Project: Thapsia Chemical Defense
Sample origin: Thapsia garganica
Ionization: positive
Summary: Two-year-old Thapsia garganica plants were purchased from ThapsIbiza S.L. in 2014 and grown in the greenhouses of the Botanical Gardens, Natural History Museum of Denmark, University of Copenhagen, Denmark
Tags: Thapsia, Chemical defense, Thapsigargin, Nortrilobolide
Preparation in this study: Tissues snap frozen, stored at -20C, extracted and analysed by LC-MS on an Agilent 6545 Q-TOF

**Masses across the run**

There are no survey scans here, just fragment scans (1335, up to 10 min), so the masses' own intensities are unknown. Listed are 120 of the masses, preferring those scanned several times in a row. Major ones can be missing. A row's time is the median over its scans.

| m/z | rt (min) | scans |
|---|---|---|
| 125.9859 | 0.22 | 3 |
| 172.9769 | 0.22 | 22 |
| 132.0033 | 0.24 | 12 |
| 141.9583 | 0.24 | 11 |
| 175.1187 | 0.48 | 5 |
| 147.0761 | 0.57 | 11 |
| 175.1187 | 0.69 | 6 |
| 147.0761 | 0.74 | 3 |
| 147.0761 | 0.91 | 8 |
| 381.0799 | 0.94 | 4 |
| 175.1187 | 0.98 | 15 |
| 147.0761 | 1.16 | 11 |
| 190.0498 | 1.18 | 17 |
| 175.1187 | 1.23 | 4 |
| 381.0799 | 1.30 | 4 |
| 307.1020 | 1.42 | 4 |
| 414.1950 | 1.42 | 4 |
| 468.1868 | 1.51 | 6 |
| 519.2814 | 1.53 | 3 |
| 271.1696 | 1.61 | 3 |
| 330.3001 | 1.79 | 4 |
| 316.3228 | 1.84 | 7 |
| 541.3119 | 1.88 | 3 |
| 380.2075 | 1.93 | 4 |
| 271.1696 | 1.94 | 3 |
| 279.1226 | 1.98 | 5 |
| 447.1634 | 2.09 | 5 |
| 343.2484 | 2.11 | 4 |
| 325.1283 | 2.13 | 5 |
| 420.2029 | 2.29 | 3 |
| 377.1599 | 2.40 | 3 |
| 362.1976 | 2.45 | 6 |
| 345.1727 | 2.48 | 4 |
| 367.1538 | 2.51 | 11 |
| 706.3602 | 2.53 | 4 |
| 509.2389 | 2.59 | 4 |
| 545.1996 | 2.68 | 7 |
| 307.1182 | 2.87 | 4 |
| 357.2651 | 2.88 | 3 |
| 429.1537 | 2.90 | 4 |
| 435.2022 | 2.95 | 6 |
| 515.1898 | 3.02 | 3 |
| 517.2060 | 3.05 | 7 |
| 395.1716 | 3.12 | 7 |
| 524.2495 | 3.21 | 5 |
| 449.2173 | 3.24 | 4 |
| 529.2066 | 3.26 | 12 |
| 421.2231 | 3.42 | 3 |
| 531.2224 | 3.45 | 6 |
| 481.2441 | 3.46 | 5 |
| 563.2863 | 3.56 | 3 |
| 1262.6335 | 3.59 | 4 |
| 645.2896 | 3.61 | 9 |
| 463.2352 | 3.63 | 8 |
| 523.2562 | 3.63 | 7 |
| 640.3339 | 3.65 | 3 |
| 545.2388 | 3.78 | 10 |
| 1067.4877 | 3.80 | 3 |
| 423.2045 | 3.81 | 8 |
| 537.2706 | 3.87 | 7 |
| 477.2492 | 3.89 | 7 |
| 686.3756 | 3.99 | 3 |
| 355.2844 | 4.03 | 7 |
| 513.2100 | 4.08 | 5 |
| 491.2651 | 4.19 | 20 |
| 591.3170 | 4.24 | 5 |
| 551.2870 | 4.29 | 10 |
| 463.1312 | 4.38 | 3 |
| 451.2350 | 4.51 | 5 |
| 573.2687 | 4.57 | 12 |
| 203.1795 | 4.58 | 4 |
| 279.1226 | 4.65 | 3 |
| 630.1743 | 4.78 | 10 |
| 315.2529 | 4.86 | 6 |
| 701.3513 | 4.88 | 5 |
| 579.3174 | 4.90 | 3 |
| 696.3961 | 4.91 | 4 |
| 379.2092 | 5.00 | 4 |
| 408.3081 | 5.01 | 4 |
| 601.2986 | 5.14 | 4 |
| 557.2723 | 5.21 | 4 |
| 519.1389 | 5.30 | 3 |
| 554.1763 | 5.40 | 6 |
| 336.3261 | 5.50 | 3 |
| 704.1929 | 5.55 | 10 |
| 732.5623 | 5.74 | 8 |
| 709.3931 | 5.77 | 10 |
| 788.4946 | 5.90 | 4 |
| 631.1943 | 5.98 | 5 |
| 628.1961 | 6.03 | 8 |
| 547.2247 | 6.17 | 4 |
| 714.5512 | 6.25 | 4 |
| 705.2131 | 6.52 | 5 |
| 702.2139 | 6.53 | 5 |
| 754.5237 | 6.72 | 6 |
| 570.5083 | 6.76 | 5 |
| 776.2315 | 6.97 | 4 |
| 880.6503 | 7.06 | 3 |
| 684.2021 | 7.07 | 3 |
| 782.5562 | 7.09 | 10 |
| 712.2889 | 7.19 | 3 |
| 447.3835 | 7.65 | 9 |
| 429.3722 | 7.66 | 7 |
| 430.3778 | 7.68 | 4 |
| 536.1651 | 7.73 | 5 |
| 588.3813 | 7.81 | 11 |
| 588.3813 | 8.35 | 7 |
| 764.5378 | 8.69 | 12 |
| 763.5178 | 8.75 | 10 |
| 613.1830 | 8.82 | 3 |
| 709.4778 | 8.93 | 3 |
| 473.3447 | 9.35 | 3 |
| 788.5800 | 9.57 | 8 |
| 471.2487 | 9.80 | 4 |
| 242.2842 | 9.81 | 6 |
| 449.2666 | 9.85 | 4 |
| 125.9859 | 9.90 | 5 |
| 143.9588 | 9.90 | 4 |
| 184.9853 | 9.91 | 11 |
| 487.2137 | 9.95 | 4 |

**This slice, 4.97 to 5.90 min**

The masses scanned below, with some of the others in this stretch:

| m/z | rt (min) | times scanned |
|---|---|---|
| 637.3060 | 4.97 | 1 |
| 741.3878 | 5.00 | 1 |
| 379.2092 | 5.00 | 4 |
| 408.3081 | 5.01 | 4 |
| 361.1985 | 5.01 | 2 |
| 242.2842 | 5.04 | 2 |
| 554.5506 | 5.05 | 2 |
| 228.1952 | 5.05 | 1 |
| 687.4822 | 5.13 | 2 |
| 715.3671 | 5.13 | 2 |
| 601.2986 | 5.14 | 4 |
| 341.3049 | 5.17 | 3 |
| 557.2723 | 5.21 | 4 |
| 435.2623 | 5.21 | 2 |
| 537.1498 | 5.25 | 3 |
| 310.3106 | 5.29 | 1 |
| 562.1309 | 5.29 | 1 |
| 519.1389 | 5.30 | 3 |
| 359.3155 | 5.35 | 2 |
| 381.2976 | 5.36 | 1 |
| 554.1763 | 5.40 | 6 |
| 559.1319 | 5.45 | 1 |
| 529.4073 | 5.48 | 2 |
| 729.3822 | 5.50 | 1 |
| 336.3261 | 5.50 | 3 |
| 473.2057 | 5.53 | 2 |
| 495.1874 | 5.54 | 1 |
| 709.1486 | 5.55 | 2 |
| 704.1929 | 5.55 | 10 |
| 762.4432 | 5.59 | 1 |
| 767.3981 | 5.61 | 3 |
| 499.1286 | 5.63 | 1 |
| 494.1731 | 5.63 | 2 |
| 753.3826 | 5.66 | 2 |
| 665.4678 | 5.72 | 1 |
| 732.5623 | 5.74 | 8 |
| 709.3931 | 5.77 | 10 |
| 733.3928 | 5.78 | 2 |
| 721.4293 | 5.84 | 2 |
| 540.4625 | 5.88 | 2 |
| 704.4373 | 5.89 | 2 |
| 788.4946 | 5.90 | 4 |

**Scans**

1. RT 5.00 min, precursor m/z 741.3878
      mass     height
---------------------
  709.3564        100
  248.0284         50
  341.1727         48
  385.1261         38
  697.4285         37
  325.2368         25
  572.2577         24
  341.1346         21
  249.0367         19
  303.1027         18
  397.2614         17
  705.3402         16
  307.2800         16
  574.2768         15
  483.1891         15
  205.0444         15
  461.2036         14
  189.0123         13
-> Fragment formulas: 709.3564 C39H46FN8O4+, 385.1261 C17H17N6O5+. Ion C40H50FN8O5+; neutral C40H49FN8O5, RDBE 20; structure open.

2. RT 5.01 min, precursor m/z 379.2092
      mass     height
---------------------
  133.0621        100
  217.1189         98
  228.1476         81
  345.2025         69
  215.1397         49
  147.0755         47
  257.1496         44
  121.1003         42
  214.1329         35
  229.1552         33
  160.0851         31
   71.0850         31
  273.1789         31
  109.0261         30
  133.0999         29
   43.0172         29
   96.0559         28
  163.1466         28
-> Likely formula C19H32O6 ([M+Na]+, ion C19H32NaO6+). This scan alone may not settle the call. (p = 0.72)

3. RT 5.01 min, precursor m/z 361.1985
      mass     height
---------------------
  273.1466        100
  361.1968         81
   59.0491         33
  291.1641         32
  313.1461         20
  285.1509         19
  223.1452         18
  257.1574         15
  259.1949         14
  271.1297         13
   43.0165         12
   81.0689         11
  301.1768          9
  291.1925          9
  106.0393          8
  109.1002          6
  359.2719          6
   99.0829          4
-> Peaks explained: 271.1297 C15H20NaO3+, 59.0491 C3H7O+. Tentative composition C19H30NaO5+. (p = 0.61)

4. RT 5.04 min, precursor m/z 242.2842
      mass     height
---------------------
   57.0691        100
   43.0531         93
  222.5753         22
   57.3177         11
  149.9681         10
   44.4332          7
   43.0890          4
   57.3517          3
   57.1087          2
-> The ion is C16H36N+.

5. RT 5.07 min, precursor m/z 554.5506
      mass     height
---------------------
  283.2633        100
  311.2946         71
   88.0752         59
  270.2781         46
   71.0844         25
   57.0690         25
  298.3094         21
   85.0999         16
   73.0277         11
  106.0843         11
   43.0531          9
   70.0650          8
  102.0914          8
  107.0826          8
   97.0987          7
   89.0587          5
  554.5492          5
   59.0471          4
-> Assigned ions: 311.2946 C20H39O2+, 298.3094 C19H40NO+, 283.2633 C18H35O2+, 270.2781 C17H36NO+, 71.0844 C5H11+, 57.0690 C4H9+. The ion is C35H72NO3+. (p = 0.99)

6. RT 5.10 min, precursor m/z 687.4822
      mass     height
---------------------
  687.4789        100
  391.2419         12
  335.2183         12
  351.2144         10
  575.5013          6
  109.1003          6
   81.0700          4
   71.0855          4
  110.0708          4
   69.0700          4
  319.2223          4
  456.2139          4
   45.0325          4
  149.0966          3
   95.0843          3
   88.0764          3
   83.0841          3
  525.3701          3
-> Small ions: 110.0708 C5H8N3+, 109.1003 C8H13+, 81.0700 C6H9+, 71.0855 C5H11+, 69.0700 C5H9+.

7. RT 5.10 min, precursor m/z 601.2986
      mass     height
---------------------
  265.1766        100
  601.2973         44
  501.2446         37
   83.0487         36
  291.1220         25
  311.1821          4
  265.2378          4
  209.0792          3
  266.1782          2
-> Fragment formulas: 265.1766 C14H26NaO3+, 83.0487 C5H7O+. Likely formula C31H46O10 ([M+Na]+, ion C31H46NaO10+). (p = 0.92).
Chance of each structure for C31H46O10 [M+Na]+: CC=C(C)C(=O)OC(c1cc(OC)c2c(c1)OCO2)C(C)OC(=O)C(C)(O)C(C)OC(=O)CCCCCCCCC (in silico), p=22% | other, p=78%

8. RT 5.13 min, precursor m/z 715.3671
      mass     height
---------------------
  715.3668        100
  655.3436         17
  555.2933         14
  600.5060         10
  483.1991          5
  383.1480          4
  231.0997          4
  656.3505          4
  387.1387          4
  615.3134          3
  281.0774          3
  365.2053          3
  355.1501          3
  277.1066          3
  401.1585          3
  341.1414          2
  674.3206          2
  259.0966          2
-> Assigned product ions: 483.1991 C25H32NaO8+, 401.1585 C22H25O7+, 383.1480 C22H23O6+, 355.1501 C19H24NaO5+, 281.0774 C15H14NaO4+, 277.1066 C15H17O5+. Tentative composition C37H56NaO12+. (p = 0.64)

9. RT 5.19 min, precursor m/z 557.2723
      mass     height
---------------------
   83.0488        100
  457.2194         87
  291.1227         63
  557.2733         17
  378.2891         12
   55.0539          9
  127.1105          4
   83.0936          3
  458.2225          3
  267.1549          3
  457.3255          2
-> Likely formula C29H42O9 ([M+Na]+, ion C29H42NaO9+). (p = 0.94)

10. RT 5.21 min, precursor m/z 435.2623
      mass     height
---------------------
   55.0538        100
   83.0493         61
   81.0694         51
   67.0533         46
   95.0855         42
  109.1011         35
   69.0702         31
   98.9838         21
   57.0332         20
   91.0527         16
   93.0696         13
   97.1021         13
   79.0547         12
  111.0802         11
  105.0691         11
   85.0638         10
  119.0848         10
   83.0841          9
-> Small ions: 95.0855 C7H11+, 83.0493 C5H7O+, 81.0694 C6H9+, 67.0533 C5H7+, 55.0538 C4H7+.

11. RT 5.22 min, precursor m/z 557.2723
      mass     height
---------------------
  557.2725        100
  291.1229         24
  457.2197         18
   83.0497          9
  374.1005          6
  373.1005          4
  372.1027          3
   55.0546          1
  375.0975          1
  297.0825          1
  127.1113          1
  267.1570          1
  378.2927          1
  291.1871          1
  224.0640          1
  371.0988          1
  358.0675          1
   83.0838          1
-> Likely formula C29H42O9 ([M+Na]+, ion C29H42NaO9+). (p = 0.91)

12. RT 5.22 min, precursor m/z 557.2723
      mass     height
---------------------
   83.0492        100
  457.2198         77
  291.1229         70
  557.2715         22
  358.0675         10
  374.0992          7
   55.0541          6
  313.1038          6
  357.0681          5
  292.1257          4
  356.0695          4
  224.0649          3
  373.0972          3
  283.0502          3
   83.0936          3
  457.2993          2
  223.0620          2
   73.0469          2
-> Likely formula C29H42O9 ([M+Na]+, ion C29H42NaO9+). (p = 0.92)

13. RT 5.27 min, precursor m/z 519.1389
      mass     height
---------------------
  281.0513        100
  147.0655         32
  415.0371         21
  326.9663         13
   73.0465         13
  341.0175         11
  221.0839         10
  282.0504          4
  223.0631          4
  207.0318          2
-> Reads as siloxane background ion. (p = 0.95)

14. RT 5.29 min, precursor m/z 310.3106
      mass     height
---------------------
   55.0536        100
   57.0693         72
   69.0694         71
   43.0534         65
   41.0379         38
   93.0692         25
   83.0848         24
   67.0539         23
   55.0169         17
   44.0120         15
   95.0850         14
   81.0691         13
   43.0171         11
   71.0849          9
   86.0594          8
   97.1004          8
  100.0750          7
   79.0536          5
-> Fragment formulas: 69.0694 C5H9+, 57.0693 C4H9+, 55.0536 C4H7+. A weak lead: FA 20:1 amide, C20H39NO, [M+H]+. (p = 0.54)

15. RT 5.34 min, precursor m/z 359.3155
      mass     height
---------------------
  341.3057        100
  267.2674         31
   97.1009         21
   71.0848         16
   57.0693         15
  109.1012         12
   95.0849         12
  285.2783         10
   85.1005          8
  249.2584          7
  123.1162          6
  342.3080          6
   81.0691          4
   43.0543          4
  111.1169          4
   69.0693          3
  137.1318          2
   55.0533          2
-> Neutral losses: H2O (water) to 341.3057. [M+H]+ of C21H42O4. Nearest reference: MG 18:0; the fit is partial. The spectrum gives chain length, not branching or attachment site. Class: monoacylglycerol.

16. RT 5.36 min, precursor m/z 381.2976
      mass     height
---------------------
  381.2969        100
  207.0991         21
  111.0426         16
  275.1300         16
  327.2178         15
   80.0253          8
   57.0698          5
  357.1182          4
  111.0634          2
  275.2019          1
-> Elutes with scan 15, and the two masses fit one molecule, C21H42O4, as [M+H]+ there and [M+Na]+ here. That would make the ion C21H42NaO4+.

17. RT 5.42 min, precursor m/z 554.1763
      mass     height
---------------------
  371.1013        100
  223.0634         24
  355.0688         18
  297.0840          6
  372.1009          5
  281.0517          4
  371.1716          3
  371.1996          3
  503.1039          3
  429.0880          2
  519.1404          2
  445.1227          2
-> Reads as siloxane background ion. (p = 0.95)

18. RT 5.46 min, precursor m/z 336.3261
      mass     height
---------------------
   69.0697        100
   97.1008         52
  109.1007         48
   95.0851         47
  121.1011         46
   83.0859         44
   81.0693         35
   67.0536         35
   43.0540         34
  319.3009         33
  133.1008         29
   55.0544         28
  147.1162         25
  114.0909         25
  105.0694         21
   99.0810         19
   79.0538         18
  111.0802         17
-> Fragments: 109.1007 C8H13+, 97.1008 C7H13+, 69.0697 C5H9+. The ion is C22H42NO+. (p = 0.97)

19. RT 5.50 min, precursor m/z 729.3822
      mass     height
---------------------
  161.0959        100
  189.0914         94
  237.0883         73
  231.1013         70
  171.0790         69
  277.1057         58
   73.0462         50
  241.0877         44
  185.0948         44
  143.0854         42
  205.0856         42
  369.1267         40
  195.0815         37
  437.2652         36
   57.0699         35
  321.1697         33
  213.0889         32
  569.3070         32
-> Tentative composition C38H58NaO12+. This scan alone may not settle the call. (p = 0.81)

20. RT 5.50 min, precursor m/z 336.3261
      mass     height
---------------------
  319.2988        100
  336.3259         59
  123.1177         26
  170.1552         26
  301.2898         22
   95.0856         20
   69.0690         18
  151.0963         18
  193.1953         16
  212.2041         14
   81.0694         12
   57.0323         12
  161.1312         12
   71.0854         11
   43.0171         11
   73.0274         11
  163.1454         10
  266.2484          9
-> Tentative composition C22H42NO+. (p = 0.83)

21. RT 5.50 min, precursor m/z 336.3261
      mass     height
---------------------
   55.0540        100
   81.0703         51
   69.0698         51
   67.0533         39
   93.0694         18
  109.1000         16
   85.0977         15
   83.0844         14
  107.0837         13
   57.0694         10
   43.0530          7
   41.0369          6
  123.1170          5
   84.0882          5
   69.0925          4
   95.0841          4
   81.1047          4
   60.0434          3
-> Fragment formulas: 81.0703 C6H9+, 55.0540 C4H7+. The ion is C22H42NO+. (p = 0.99)

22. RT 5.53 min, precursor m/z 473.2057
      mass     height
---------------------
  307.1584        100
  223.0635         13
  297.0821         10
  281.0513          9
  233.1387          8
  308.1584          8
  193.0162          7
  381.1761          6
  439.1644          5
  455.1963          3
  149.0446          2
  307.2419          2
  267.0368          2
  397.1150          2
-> Tentative formulas, best first: C20H33N4O7S+ 0.14.

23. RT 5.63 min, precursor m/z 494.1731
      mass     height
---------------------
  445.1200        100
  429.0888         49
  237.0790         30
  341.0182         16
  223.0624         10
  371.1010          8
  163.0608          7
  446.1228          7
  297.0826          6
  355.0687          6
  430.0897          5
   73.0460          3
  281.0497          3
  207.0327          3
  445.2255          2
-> Reads as siloxane background ion. This scan alone may not settle the call. (p = 0.93)

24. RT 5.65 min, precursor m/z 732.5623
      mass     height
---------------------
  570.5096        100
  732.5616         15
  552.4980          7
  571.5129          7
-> Fragment formulas: 570.5096 C34H68NO5+, 552.4980 C34H66NO4+. [M+H]+ of HexCer 34:1;O4, C40H77NO10. (p = 1.00)

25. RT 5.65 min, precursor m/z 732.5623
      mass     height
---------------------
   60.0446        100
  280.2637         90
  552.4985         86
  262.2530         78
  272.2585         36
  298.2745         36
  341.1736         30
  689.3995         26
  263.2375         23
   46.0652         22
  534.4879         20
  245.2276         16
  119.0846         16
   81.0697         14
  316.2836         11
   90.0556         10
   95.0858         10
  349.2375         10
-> Peaks explained: 552.4985 C34H66NO4+, 280.2637 C18H34NO+, 60.0446 C2H6NO+. Likely formula C40H77NO10 ([M+H]+, ion C40H78NO10+). (p = 0.95) Class: Sphingolipids.

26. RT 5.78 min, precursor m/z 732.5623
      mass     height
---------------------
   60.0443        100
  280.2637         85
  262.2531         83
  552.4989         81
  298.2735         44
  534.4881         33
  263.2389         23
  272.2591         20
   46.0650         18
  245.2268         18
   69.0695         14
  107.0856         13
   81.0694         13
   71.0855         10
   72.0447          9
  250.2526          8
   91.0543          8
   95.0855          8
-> Fragment formulas: 280.2637 C18H34NO+, 60.0443 C2H6NO+. Likely formula C40H77NO10 ([M+H]+, ion C40H78NO10+). (p = 0.97) Class: Sphingolipids.

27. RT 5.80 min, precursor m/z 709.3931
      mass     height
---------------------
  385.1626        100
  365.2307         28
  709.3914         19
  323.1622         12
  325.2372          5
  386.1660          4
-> Tentative formulas, best first: C41H57O10+ 0.63. Top candidate: [M+H]+ of C41H56O10. Under C41H57O10+: fragment formulas: 385.1626 C22H25O6+, 365.2307 C21H33O5+, 325.2372 C19H33O4+, 323.1622 C21H23O3+.

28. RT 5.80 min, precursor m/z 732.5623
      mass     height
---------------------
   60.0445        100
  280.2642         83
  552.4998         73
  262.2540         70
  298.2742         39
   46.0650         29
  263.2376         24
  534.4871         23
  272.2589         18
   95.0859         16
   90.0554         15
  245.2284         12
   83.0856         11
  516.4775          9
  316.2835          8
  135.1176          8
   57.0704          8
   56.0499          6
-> Likely formula C40H77NO10 ([M+H]+, ion C40H78NO10+). (p = 0.95) Class: Sphingolipids.

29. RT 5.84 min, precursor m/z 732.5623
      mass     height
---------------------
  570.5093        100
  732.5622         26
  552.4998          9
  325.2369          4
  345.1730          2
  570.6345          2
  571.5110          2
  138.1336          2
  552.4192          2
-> Fragments: 570.5093 C34H68NO5+, 552.4998 C34H66NO4+. [M+H]+ of HexCer 34:1;O4, C40H77NO10. (p = 0.97)

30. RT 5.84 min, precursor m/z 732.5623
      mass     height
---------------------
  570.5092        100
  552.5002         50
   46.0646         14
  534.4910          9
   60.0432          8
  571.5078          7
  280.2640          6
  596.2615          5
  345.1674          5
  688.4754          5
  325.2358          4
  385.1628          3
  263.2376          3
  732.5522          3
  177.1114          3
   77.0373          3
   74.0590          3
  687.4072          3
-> Fragment formulas: 571.5078 C38H67O3+, 570.5092 C34H68NO5+, 552.5002 C34H66NO4+, 46.0646 C2H8N+. [M+H]+ of HexCer 34:1;O4, C40H77NO10. (p = 0.94)

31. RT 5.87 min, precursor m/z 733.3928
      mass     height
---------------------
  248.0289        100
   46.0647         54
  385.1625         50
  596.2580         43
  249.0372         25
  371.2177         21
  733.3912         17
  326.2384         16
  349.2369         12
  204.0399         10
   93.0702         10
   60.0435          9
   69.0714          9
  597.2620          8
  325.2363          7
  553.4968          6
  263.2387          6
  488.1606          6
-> Small ions: 93.0702 C7H9+, 60.0435 C2H6NO+, 46.0647 C2H8N+.

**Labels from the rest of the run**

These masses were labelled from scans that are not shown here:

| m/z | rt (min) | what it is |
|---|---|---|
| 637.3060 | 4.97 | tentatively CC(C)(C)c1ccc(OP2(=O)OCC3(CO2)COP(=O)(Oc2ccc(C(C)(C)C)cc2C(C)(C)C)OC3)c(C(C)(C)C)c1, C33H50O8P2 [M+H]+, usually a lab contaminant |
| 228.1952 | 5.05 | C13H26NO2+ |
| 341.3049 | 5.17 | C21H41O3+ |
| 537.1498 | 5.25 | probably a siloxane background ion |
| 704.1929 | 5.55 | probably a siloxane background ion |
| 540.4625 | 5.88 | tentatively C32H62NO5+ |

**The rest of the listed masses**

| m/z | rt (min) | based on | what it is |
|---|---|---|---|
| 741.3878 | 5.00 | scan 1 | C40H50FN8O5+ |
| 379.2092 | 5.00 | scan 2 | probably C19H32O6 [M+Na]+ |
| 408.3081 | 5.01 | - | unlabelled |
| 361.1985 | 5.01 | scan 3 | tentatively C19H30NaO5+ |
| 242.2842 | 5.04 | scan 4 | probably C16H36N+ |
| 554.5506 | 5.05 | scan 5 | C35H72NO3+ |
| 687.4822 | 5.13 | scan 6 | unlabelled |
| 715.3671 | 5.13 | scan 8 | tentatively C37H56NaO12+ |
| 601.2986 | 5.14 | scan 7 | probably C31H46O10 [M+Na]+ |
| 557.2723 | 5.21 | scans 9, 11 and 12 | probably C29H42O9 [M+Na]+ |
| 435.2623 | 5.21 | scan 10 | unlabelled |
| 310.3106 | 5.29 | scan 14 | tentatively FA 20:1 amide, C20H39NO [M+H]+ |
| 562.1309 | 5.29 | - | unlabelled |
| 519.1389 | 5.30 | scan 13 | probably a siloxane background ion |
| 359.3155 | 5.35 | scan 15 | tentatively MG 18:0 or an isomer, C21H42O4 [M+H]+ |
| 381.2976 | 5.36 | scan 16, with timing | probably [M+Na]+ of the molecule that gives 359.3155 (tentatively MG 18:0 or an isomer) |
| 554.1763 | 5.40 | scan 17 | probably a siloxane background ion |
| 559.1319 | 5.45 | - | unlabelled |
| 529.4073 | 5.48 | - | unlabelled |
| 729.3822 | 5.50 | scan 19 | tentatively C38H58NaO12+ |
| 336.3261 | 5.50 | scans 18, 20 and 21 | C22H42NO+ |
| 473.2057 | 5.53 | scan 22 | unlabelled |
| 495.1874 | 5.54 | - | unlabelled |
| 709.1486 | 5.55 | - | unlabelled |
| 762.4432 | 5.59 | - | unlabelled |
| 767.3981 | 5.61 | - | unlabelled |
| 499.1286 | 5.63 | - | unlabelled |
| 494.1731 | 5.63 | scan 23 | probably a siloxane background ion |
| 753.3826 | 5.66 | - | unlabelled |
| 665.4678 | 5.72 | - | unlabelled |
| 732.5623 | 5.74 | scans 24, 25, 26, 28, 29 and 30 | HexCer 34:1;O4, C40H77NO10 [M+H]+ |
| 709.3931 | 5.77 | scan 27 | unlabelled |
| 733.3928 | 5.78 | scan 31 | unlabelled |
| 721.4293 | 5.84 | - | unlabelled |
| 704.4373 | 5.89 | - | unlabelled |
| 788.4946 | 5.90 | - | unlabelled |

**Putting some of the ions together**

- At 5.35 min, 2 masses probably come from one molecule, tentatively MG 18:0 or an isomer (C21H42O4): 359.3155 [M+H]+ and 381.2976 [M+Na]+.